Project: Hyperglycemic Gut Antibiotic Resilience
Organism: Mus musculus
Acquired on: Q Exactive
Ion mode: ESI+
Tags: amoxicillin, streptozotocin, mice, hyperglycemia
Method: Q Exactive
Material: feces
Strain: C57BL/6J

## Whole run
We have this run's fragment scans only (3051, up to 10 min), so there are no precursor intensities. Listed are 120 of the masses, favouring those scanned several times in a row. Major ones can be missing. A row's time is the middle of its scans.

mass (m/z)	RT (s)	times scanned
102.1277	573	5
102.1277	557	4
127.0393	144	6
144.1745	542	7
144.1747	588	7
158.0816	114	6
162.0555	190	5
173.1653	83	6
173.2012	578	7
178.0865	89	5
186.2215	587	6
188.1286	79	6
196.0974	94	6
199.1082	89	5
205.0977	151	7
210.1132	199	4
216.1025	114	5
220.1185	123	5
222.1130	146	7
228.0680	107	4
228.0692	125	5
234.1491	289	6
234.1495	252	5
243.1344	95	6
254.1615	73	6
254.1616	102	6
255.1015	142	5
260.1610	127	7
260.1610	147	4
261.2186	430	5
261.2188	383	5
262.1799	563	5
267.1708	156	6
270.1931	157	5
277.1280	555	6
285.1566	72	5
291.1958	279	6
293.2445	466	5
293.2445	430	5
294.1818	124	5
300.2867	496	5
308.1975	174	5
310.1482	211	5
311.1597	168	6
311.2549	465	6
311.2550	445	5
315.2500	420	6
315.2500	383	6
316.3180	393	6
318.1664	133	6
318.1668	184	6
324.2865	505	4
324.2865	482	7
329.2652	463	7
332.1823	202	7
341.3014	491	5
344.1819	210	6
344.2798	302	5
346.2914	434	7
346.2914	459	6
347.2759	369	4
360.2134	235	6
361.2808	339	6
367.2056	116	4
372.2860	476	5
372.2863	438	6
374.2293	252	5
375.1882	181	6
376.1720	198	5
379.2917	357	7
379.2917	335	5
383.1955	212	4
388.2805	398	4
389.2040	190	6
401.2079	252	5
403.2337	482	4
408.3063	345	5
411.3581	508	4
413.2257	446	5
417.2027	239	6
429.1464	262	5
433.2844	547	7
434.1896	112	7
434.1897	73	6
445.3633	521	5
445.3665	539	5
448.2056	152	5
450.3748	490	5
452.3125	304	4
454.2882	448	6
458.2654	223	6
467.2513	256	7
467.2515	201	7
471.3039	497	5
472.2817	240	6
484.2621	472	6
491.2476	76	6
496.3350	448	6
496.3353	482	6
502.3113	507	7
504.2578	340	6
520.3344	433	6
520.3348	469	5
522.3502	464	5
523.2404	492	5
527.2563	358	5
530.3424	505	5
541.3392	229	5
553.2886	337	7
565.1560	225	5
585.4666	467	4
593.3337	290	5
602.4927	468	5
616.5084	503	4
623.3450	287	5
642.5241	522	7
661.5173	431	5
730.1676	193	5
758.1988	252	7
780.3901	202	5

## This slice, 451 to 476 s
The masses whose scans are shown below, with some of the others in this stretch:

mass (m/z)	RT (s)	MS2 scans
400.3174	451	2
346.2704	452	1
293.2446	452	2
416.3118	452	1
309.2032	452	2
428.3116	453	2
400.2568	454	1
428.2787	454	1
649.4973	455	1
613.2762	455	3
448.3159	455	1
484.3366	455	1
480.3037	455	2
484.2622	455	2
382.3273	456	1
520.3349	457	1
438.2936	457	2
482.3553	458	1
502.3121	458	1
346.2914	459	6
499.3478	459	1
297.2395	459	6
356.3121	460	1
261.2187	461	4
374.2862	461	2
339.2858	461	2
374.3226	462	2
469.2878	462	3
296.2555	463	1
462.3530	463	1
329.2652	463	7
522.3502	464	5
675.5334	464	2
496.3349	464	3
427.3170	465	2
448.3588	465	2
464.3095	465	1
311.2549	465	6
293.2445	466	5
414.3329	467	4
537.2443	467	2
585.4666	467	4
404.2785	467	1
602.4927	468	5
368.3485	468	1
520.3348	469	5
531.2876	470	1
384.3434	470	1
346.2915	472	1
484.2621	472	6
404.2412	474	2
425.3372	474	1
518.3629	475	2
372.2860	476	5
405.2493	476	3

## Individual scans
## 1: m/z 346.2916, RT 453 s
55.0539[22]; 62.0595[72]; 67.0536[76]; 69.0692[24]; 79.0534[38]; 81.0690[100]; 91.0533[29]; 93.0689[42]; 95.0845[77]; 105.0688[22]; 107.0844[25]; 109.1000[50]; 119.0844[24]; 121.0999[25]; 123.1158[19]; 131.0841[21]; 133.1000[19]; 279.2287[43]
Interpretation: Ion formula C19H40NO4+; adduct and structure open. This scan alone may not settle the call.
Assigned peaks:
  279.2287: C18H31O2+
  133.1000: C10H13+
  131.0841: C10H11+
  123.1158: C9H15+
  121.0999: C9H13+
  119.0844: C9H11+
  109.1000: C8H13+
  107.0844: C8H11+
  105.0688: C8H9+
  95.0845: C7H11+
  93.0689: C7H9+
  91.0533: C7H7+
  81.0690: C6H9+
  79.0534: C6H7+
  69.0692: C5H9+
  67.0536: C5H7+
  55.0539: C4H7+

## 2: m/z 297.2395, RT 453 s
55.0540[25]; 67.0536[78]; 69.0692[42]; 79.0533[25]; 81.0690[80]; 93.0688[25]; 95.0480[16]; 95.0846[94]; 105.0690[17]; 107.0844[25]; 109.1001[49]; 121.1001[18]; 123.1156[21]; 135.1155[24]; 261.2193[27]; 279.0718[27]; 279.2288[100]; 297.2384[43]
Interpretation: Best ion formula, uncertain: C18H33O3+. This scan alone may not settle the call.
Assigned peaks:
  279.2288: C18H31O2+ (loss of H2O)
  261.2193: C18H29O+ (loss of 2 H2O)
  135.1155: C10H15+
  123.1156: C9H15+
  121.1001: C9H13+
  109.1001: C8H13+
  107.0844: C8H11+
  105.0690: C8H9+
  95.0846: C7H11+
  95.0480: C6H7O+
  93.0688: C7H9+
  81.0690: C6H9+
  79.0533: C6H7+
  69.0692: C5H9+
  67.0536: C5H7+
  55.0540: C4H7+

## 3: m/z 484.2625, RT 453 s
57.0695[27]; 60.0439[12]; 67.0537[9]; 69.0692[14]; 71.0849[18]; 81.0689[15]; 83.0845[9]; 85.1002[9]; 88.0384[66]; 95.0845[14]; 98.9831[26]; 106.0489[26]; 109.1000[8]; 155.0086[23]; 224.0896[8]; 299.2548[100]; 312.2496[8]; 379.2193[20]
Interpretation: A weak lead: LPS 15:0, C21H42NO9P, [M+H]+. This scan alone may not settle the call.
Assigned peaks:
  312.2496: C18H34NO3+
  299.2548: C18H35O3+
  155.0086: C3H8O5P+
  109.1000: C8H13+
  106.0489: C3H8NO3+
  98.9831: H4O4P+
  95.0845: C7H11+
  88.0384: C3H6NO2+
  85.1002: C6H13+
  83.0845: C6H11+
  81.0689: C6H9+
  71.0849: C5H11+
  69.0692: C5H9+
  67.0537: C5H7+
  60.0439: C2H6NO+
  57.0695: C4H9+

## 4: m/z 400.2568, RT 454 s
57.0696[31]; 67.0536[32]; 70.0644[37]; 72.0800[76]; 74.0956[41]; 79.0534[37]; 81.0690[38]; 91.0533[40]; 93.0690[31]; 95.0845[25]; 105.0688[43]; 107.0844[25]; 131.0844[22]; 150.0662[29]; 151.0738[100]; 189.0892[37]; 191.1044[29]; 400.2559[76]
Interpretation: By mass alone: 74.0956 C4H12N+, 72.0800 C4H10N+, 70.0644 C4H8N+, 57.0696 C4H9+. No confident formula. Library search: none.

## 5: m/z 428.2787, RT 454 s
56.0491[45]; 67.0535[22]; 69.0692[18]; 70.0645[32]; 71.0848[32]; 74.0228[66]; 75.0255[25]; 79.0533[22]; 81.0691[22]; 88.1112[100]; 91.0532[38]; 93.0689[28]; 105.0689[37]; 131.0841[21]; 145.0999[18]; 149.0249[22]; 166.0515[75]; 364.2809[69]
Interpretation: Best ion formula, uncertain: C23H42NO4S+.
Assigned peaks:
  364.2809: C22H38NO3+ (loss of CH4OS)
  145.0999: C11H13+
  131.0841: C10H11+
  105.0689: C8H9+
  93.0689: C7H9+
  91.0532: C7H7+
  88.1112: C5H14N+
  81.0691: C6H9+
  79.0533: C6H7+
  74.0228: C2H4NO2+
  71.0848: C5H11+
  70.0645: C4H8N+
  69.0692: C5H9+
  67.0535: C5H7+
  56.0491: C3H6N+

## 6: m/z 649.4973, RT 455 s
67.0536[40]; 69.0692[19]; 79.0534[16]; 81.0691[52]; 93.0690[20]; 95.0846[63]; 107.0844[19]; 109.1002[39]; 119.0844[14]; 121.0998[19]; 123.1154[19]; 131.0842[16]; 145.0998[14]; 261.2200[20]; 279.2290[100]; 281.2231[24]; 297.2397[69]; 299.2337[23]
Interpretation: By mass alone: 69.0692 C5H9+. Tentative formulas, best first: C39H70O5P+ 0.10. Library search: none.

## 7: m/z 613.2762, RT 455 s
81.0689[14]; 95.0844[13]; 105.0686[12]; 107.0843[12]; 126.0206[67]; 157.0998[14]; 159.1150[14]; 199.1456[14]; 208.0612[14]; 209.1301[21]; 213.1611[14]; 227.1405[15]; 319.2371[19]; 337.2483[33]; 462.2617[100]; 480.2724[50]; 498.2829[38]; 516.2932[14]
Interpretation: [M+NH4]+ of C26H45NO10S2; a weak lead is 3-Sulfocholyltaurine, CC(CCC(=O)NCCS(=O)(=O)O)C1CCC2C3C(O)CC4CC(OS(=O)(=O)O)CCC4(C)C3CC(O)C12C or something close to it. Class: Steroids and steroid derivatives.
Structure candidates for C26H45NO10S2 [M+NH4]+, most likely first:
  3-Sulfocholyltaurine, CC(CCC(=O)NCCS(=O)(=O)O)C1CCC2C3C(O)CC4CC(OS(=O)(=O)O)CCC4(C)C3CC(O)C12C 0.26
  CC(CCC(=O)NCCS(=O)(=O)O)C1CCC2C3C(OS(=O)(=O)O)CC4CC(O)CCC4(C)C3CC(O)C12C 0.16
  none of these 0.58
Assigned peaks:
  319.2371: C19H31N2O2+
  213.1611: C11H21N2O2+
  208.0612: C10H10NO4+
  199.1456: C10H19N2O2+
  159.1150: C12H15+
  157.0998: C12H13+
  126.0206: C2H8NO3S+
  107.0843: C8H11+
  105.0686: C8H9+
  95.0844: C7H11+
  81.0689: C6H9+

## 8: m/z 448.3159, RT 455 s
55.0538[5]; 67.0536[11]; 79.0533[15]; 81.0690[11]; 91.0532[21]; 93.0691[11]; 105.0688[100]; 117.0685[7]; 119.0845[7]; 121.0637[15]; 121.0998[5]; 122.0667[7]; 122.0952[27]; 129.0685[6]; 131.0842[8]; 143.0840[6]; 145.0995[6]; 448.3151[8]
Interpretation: Likely formula C30H41NO2 ([M+H]+, ion C30H42NO2+). This scan alone may not settle the call.
Assigned peaks:
  145.0995: C11H13+
  143.0840: C11H11+
  131.0842: C10H11+
  129.0685: C10H9+
  122.0952: C8H12N+
  121.0998: C9H13+
  121.0637: C8H9O+
  119.0845: C9H11+
  117.0685: C9H9+
  105.0688: C8H9+
  93.0691: C7H9+
  91.0532: C7H7+
  81.0690: C6H9+
  79.0533: C6H7+
  67.0536: C5H7+
  55.0538: C4H7+

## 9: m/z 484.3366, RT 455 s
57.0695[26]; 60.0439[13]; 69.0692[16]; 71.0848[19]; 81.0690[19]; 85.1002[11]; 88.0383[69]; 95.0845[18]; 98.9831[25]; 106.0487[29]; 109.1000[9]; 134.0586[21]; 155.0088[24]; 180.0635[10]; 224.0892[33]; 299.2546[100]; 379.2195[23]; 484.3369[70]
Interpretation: Best ion formula, uncertain: C28H47NNaO4+. Another ion of the same compound would help confirm this.
Assigned peaks:
  484.3369: C28H47NNaO4+ (precursor)
  299.2546: C18H35O3+
  106.0487: C3H8NO3+
  88.0383: C3H6NO2+
  85.1002: C6H13+
  71.0848: C5H11+
  69.0692: C5H9+
  60.0439: C2H6NO+
  57.0695: C4H9+

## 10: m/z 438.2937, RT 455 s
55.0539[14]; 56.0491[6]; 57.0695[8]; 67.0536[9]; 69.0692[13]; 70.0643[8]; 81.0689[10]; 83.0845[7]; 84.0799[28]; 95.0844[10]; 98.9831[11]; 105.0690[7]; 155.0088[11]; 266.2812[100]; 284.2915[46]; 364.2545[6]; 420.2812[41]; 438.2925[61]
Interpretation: Likely formula C21H44NO6P ([M+H]+, ion C21H45NO6P+). Class: Glycerophospholipids. This scan alone may not settle the call.
Structure candidates for C21H44NO6P [M+H]+, most likely first:
  CCCCCCCCCCCCCCC=CNCCOP(=O)(O)OCC(O)CO (in silico) 0.06
  CCCCCCCCCCCCCCC=COCC(CO)OP(=O)(O)OCCN 0.05
  none of these 0.89
Assigned peaks:
  284.2915: C18H38NO+
  266.2812: C18H36N+
  155.0088: C3H8O5P+
  105.0690: C8H9+
  98.9831: H4O4P+
  95.0844: C7H11+
  84.0799: C5H10N+
  83.0845: C6H11+
  81.0689: C6H9+
  70.0643: C4H8N+
  69.0692: C5H9+
  67.0536: C5H7+
  57.0695: C4H9+
  56.0491: C3H6N+
  55.0539: C4H7+

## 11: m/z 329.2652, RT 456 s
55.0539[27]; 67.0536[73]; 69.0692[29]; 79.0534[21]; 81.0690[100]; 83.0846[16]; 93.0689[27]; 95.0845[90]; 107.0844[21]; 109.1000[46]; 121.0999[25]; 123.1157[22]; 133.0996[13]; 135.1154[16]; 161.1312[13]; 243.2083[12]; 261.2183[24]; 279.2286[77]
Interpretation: Best ion formula, uncertain: C19H37O4+. Another ion of the same compound would help confirm this.
Assigned peaks:
  279.2286: C18H31O2+
  261.2183: C18H29O+
  243.2083: C18H27+
  161.1312: C12H17+
  135.1154: C10H15+
  133.0996: C10H13+
  123.1157: C9H15+
  121.0999: C9H13+
  109.1000: C8H13+
  107.0844: C8H11+
  95.0845: C7H11+
  93.0689: C7H9+
  83.0846: C6H11+
  81.0690: C6H9+
  79.0534: C6H7+
  69.0692: C5H9+
  67.0536: C5H7+
  55.0539: C4H7+

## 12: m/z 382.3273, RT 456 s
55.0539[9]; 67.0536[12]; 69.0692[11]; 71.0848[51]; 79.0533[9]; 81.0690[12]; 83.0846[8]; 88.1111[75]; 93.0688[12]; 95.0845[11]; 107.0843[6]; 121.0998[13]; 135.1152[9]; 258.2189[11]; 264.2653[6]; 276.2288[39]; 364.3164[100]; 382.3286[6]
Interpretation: Likely formula C23H43NO3 ([M+H]+, ion C23H44NO3+).
Assigned peaks:
  382.3286: C23H44NO3+ (precursor)
  135.1152: C10H15+
  121.0998: C9H13+
  107.0843: C8H11+
  95.0845: C7H11+
  93.0688: C7H9+
  88.1111: C5H14N+
  83.0846: C6H11+
  81.0690: C6H9+
  79.0533: C6H7+
  71.0848: C5H11+
  69.0692: C5H9+
  67.0536: C5H7+
  55.0539: C4H7+

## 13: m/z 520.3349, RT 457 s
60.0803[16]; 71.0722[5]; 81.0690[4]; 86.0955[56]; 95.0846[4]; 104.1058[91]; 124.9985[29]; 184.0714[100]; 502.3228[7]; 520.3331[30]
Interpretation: Best ion formula, uncertain: C26H51NO7P+. This scan alone may not settle the call.
Assigned peaks:
  184.0714: C5H15NO4P+
  124.9985: C2H6O4P+
  104.1058: C5H14NO+
  86.0955: C5H12N+
  60.0803: C3H10N+

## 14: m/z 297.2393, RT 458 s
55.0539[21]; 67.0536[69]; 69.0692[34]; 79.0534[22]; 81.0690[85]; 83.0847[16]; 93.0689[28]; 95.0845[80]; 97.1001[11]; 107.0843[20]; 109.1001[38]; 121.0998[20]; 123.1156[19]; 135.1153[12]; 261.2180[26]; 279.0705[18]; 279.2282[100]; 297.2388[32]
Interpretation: Best ion formula, uncertain: C18H33O3+. This scan alone may not settle the call.
Assigned peaks:
  135.1153: C10H15+
  123.1156: C9H15+
  121.0998: C9H13+
  109.1001: C8H13+
  107.0843: C8H11+
  97.1001: C7H13+
  95.0845: C7H11+
  93.0689: C7H9+
  83.0847: C6H11+
  81.0690: C6H9+
  79.0534: C6H7+
  69.0692: C5H9+
  67.0536: C5H7+
  55.0539: C4H7+

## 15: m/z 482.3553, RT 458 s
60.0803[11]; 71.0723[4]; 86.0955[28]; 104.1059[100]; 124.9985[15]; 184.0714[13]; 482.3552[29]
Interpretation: A weak lead: LPC O-16:0, C24H52NO6P, [M+H]+.
Assigned peaks:
  482.3552: C24H53NO6P+ (precursor)
  184.0714: C5H15NO4P+
  124.9985: C2H6O4P+
  104.1059: C5H14NO+
  86.0955: C5H12N+
  60.0803: C3H10N+

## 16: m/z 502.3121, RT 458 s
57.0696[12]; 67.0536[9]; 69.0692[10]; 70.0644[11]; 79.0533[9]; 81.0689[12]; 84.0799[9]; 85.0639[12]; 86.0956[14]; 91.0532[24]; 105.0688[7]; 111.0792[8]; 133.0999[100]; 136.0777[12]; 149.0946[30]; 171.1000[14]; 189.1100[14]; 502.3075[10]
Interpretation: Best ion formula, uncertain: C29H44NO6+. This scan alone may not settle the call.
Structure candidates for C29H40O6 [M+NH4]+, most likely first:
  CCCc1ccc(C2OC(C(O)CO)C3OC(c4ccc(CCC)cc4)OC(CCC)C3O2)cc1 0.43
  none of these 0.57
Assigned peaks:
  189.1100: C9H17O4+
  171.1000: C9H15O3+
  149.0946: C10H13O+
  133.0999: C10H13+
  111.0792: C7H11O+
  105.0688: C8H9+
  91.0532: C7H7+
  85.0639: C5H9O+
  81.0689: C6H9+
  79.0533: C6H7+
  69.0692: C5H9+
  67.0536: C5H7+
  57.0696: C4H9+

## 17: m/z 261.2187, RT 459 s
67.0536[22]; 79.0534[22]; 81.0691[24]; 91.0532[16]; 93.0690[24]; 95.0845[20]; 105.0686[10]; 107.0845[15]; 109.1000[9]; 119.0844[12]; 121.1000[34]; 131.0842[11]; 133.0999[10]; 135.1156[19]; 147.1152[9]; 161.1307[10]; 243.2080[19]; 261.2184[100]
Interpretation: Best ion formula, uncertain: C18H29O+. This scan alone may not settle the call.
Assigned peaks:
  261.2184: C18H29O+ (precursor)
  243.2080: C18H27+ (loss of H2O)
  161.1307: C12H17+
  147.1152: C11H15+
  135.1156: C10H15+
  133.0999: C10H13+
  131.0842: C10H11+
  121.1000: C9H13+
  119.0844: C9H11+
  109.1000: C8H13+
  107.0845: C8H11+
  105.0686: C8H9+
  95.0845: C7H11+
  93.0690: C7H9+
  91.0532: C7H7+
  81.0691: C6H9+
  79.0534: C6H7+
  67.0536: C5H7+

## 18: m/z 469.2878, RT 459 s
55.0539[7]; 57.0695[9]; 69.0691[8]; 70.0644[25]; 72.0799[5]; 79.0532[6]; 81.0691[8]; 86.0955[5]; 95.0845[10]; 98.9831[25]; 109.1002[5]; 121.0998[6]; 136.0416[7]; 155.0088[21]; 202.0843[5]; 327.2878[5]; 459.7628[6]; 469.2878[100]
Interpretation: By mass alone: 86.0955 C5H12N+, 72.0799 C4H10N+, 70.0644 C4H8N+, 69.0691 C5H9+, 57.0695 C4H9+, 55.0539 C4H7+. No confident formula. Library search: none.

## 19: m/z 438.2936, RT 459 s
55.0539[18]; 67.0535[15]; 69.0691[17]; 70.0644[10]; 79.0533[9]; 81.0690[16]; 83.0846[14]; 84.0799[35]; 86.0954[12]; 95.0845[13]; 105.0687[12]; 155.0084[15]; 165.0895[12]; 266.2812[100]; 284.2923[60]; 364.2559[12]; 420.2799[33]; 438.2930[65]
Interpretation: Likely formula C21H44NO6P ([M+H]+, ion C21H45NO6P+). Class: Glycerophospholipids. This scan alone may not settle the call.
Structure candidates for C21H44NO6P [M+H]+, most likely first:
  CCCCCCCCCCCCCCC=CNCCOP(=O)(O)OCC(O)CO (in silico) 0.06
  CCCCCCCCCCCCCCC=COCC(CO)OP(=O)(O)OCCN 0.05
  none of these 0.89
Assigned peaks:
  438.2930: C21H45NO6P+ (precursor)
  284.2923: C18H38NO+
  266.2812: C18H36N+
  165.0895: C10H13O2+
  105.0687: C8H9+
  95.0845: C7H11+
  86.0954: C5H12N+
  84.0799: C5H10N+
  83.0846: C6H11+
  81.0690: C6H9+
  79.0533: C6H7+
  70.0644: C4H8N+
  69.0691: C5H9+
  67.0535: C5H7+
  55.0539: C4H7+

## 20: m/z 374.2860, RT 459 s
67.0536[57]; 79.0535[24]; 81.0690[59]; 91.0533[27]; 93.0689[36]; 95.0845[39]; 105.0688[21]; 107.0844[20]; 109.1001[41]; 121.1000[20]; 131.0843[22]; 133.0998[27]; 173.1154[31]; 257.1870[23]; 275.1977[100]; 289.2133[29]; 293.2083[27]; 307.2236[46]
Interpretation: Tentative formulas, best first: C20H40NO5+ 0.29. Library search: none.

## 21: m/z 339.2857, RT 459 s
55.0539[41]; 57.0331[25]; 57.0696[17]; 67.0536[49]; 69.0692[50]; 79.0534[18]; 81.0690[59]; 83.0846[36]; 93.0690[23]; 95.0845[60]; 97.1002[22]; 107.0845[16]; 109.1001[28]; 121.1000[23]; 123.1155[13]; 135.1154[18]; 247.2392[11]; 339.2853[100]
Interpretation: Best ion formula, uncertain: C21H39O3+. Possibly formed in the source.
Assigned peaks:
  339.2853: C21H39O3+ (precursor)
  247.2392: C18H31+ (loss of C3H8O3)
  135.1154: C10H15+
  123.1155: C9H15+
  121.1000: C9H13+
  109.1001: C8H13+
  107.0845: C8H11+
  97.1002: C7H13+
  95.0845: C7H11+
  93.0690: C7H9+
  83.0846: C6H11+
  81.0690: C6H9+
  79.0534: C6H7+
  69.0692: C5H9+
  67.0536: C5H7+
  57.0696: C4H9+
  57.0331: C3H5O+
  55.0539: C4H7+

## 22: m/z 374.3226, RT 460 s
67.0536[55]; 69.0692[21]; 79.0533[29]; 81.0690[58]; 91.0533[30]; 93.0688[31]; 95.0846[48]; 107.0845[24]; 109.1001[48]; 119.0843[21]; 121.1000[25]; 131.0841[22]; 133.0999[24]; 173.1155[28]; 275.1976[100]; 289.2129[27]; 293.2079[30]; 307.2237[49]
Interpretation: By mass alone: 69.0692 C5H9+. No confident formula. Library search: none.

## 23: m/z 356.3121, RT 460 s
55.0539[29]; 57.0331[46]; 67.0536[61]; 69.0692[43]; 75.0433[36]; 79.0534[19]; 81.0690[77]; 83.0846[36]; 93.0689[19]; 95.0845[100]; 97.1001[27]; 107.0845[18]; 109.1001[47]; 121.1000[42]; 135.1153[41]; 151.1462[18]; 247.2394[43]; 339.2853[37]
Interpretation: Best ion formula, uncertain: C21H42NO3+. This scan alone may not settle the call.
Assigned peaks:
  339.2853: C21H39O3+ (loss of NH3)
  247.2394: C18H31+
  151.1462: C11H19+
  135.1153: C10H15+
  121.1000: C9H13+
  109.1001: C8H13+
  107.0845: C8H11+
  97.1001: C7H13+
  95.0845: C7H11+
  93.0689: C7H9+
  83.0846: C6H11+
  81.0690: C6H9+
  79.0534: C6H7+
  75.0433: C3H7O2+
  69.0692: C5H9+
  67.0536: C5H7+
  57.0331: C3H5O+
  55.0539: C4H7+

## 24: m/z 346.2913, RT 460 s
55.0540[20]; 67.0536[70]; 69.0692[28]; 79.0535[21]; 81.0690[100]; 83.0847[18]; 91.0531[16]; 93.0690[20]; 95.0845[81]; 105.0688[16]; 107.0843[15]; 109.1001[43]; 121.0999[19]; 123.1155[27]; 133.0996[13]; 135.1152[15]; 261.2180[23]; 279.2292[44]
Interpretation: Likely formula C19H36O4 ([M+NH4]+, ion C19H40NO4+).
Assigned peaks:
  279.2292: C18H31O2+
  135.1152: C10H15+
  133.0996: C10H13+
  123.1155: C9H15+
  121.0999: C9H13+
  109.1001: C8H13+
  107.0843: C8H11+
  105.0688: C8H9+
  95.0845: C7H11+
  93.0690: C7H9+
  91.0531: C7H7+
  83.0847: C6H11+
  81.0690: C6H9+
  79.0535: C6H7+
  69.0692: C5H9+
  67.0536: C5H7+
  55.0540: C4H7+

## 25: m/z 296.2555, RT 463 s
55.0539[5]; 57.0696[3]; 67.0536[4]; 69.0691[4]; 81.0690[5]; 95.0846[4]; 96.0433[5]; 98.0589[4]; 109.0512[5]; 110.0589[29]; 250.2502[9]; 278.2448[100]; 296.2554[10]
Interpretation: Precursor loses H2O to 278.2448. Tentative formulas, best first: C18H34NO2+ 0.82. Assuming C18H34NO2+: assigned product ions: 278.2448 C18H32NO+, 250.2502 C17H32N+, 110.0589 C6H8NO+, 98.0589 C5H8NO+, 96.0433 C5H6NO+, 81.0690 C6H9+, 69.0691 C5H9+, 67.0536 C5H7+, 55.0539 C4H7+. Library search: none.

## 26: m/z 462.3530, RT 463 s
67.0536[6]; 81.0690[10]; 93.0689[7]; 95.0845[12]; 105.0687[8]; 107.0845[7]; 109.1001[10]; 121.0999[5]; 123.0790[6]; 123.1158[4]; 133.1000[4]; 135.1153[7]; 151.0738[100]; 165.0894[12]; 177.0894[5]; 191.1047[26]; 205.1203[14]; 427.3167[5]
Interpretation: Likely formula C28H44O4 ([M+NH4]+, ion C28H48NO4+). Class: Prenol lipids.
Assigned peaks:
  427.3167: C28H43O3+ (loss of H2O + NH3)
  205.1203: C13H17O2+
  191.1047: C12H15O2+
  177.0894: C11H13O2+
  165.0894: C10H13O2+
  151.0738: C9H11O2+
  135.1153: C10H15+
  133.1000: C10H13+
  123.1158: C9H15+
  123.0790: C8H11O+
  121.0999: C9H13+
  109.1001: C8H13+
  107.0845: C8H11+
  105.0687: C8H9+
  95.0845: C7H11+
  93.0689: C7H9+
  81.0690: C6H9+
  67.0536: C5H7+

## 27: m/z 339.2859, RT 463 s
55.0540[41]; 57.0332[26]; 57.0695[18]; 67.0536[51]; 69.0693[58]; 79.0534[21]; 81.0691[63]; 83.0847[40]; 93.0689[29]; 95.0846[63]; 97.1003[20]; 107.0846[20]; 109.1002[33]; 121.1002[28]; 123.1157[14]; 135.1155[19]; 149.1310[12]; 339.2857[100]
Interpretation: Ion formula C21H39O3+; adduct and structure open. Possibly formed in the source.
Assigned peaks:
  339.2857: C21H39O3+ (precursor)
  149.1310: C11H17+
  135.1155: C10H15+
  123.1157: C9H15+
  121.1002: C9H13+
  109.1002: C8H13+
  107.0846: C8H11+
  97.1003: C7H13+
  95.0846: C7H11+
  93.0689: C7H9+
  83.0847: C6H11+
  81.0691: C6H9+
  79.0534: C6H7+
  69.0693: C5H9+
  67.0536: C5H7+
  57.0695: C4H9+
  57.0332: C3H5O+
  55.0540: C4H7+

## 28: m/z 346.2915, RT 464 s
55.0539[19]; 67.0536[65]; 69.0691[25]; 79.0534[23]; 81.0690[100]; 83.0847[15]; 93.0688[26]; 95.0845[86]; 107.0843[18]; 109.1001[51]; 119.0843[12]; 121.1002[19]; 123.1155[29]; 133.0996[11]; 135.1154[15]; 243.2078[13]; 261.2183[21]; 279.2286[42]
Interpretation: Likely formula C19H36O4 ([M+NH4]+, ion C19H40NO4+).
Assigned peaks:
  279.2286: C18H31O2+
  261.2183: C18H29O+
  243.2078: C18H27+
  135.1154: C10H15+
  133.0996: C10H13+
  123.1155: C9H15+
  121.1002: C9H13+
  119.0843: C9H11+
  109.1001: C8H13+
  107.0843: C8H11+
  95.0845: C7H11+
  93.0688: C7H9+
  83.0847: C6H11+
  81.0690: C6H9+
  79.0534: C6H7+
  69.0691: C5H9+
  67.0536: C5H7+
  55.0539: C4H7+

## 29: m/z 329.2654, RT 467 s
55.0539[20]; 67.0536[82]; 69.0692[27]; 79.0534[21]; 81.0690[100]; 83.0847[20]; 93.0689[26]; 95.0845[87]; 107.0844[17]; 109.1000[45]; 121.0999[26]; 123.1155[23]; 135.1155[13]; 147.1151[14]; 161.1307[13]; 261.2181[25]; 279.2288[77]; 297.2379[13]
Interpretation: Elutes with scan 24, and together they fit one molecule, C19H36O4, as [M+NH4]+ there and [M+H]+ here. The ion is then C19H37O4+.
Assigned peaks:
  279.2288: C18H31O2+
  261.2181: C18H29O+
  161.1307: C12H17+
  147.1151: C11H15+
  135.1155: C10H15+
  123.1155: C9H15+
  121.0999: C9H13+
  109.1000: C8H13+
  107.0844: C8H11+
  95.0845: C7H11+
  93.0689: C7H9+
  83.0847: C6H11+
  81.0690: C6H9+
  79.0534: C6H7+
  69.0692: C5H9+
  67.0536: C5H7+
  55.0539: C4H7+

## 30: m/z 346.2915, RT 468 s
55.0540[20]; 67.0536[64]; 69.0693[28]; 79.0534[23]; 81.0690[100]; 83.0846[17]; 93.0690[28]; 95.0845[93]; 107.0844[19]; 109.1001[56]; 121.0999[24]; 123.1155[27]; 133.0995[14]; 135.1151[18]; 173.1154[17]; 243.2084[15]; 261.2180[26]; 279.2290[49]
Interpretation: Likely formula C19H36O4 ([M+NH4]+, ion C19H40NO4+).
Assigned peaks:
  279.2290: C18H31O2+
  243.2084: C18H27+
  173.1154: C9H17O3+
  135.1151: C10H15+
  133.0995: C10H13+
  123.1155: C9H15+
  121.0999: C9H13+
  109.1001: C8H13+
  107.0844: C8H11+
  95.0845: C7H11+
  93.0690: C7H9+
  83.0846: C6H11+
  81.0690: C6H9+
  79.0534: C6H7+
  69.0693: C5H9+
  67.0536: C5H7+
  55.0540: C4H7+

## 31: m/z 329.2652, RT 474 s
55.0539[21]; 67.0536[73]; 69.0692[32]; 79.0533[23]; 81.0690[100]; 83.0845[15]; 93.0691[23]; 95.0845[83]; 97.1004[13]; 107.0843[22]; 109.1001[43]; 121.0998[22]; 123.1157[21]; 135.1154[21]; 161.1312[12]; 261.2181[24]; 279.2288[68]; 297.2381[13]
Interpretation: This mass peaks at the same time as that of scan 24, and together they fit one molecule, C19H36O4, as [M+NH4]+ there and [M+H]+ here. That would make the ion C19H37O4+.
Assigned peaks:
  279.2288: C18H31O2+
  261.2181: C18H29O+
  161.1312: C12H17+
  135.1154: C10H15+
  123.1157: C9H15+
  121.0998: C9H13+
  109.1001: C8H13+
  107.0843: C8H11+
  97.1004: C7H13+
  95.0845: C7H11+
  93.0691: C7H9+
  83.0845: C6H11+
  81.0690: C6H9+
  79.0533: C6H7+
  69.0692: C5H9+
  67.0536: C5H7+
  55.0539: C4H7+

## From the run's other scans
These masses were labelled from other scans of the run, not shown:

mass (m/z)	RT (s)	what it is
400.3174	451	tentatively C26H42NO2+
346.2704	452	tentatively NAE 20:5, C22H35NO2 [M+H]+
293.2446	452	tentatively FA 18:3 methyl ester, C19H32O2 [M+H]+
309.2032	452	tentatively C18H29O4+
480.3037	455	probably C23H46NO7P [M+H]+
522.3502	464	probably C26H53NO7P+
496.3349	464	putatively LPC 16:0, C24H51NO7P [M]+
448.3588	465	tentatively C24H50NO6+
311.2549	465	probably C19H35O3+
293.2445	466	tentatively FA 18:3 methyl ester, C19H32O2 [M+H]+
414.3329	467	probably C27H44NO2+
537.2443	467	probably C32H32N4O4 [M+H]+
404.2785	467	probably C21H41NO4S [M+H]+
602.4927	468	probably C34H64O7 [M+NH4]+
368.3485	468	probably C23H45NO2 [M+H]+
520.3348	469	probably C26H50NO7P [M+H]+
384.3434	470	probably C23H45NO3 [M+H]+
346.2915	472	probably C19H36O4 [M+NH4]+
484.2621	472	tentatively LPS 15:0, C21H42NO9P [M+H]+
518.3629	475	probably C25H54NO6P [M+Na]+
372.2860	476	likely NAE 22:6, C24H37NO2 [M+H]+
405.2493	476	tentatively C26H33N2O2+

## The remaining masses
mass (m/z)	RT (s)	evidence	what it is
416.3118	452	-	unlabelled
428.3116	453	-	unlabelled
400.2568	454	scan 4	unlabelled
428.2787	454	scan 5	tentatively C23H42NO4S+
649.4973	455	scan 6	unlabelled
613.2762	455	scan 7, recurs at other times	tentatively 3-Sulfocholyltaurine or an isomer, C26H45NO10S2 [M+NH4]+ (perhaps background, or a peak's tail)
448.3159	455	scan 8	probably C30H41NO2 [M+H]+
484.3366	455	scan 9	tentatively C28H47NNaO4+
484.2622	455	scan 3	tentatively LPS 15:0, C21H42NO9P [M+H]+
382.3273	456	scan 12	probably C23H43NO3 [M+H]+
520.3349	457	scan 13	tentatively C26H51NO7P+
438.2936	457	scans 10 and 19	probably C21H44NO6P [M+H]+
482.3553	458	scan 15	tentatively LPC O-16:0, C24H52NO6P [M+H]+
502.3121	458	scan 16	tentatively C29H44NO6+
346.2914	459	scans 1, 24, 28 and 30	probably C19H36O4 [M+NH4]+
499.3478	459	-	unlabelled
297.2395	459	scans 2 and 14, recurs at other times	tentatively C18H33O3+ (perhaps background, or a peak's tail)
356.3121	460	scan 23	tentatively C21H42NO3+
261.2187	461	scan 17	tentatively C18H29O+
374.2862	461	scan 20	unlabelled
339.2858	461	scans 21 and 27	tentatively C21H39O3+
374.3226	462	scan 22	unlabelled
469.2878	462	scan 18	unlabelled
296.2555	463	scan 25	unlabelled
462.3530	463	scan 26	probably C28H44O4 [M+NH4]+
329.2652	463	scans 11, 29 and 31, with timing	probably [M+H]+ of the molecule that gives 346.2914 (C19H36O4)
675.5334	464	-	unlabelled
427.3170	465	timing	probably [M+H-H2O]+ of the molecule that gives 462.3530 (C28H44O4)
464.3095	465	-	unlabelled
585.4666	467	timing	probably [M+H]+ of the molecule that gives 602.4927 (C34H64O7)
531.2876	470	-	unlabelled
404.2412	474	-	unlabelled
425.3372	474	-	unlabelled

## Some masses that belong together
- At 459 s, 2 masses probably come from one molecule, C19H36O4: 346.2914 [M+NH4]+ and 329.2652 [M+H]+.
- At 463 s, 2 masses probably come from one molecule, C28H44O4: 462.3530 [M+NH4]+ and 427.3170 [M+H-H2O]+.
- At 468 s, 2 masses probably come from one molecule, C34H64O7: 602.4927 [M+NH4]+ and 585.4666 [M+H]+.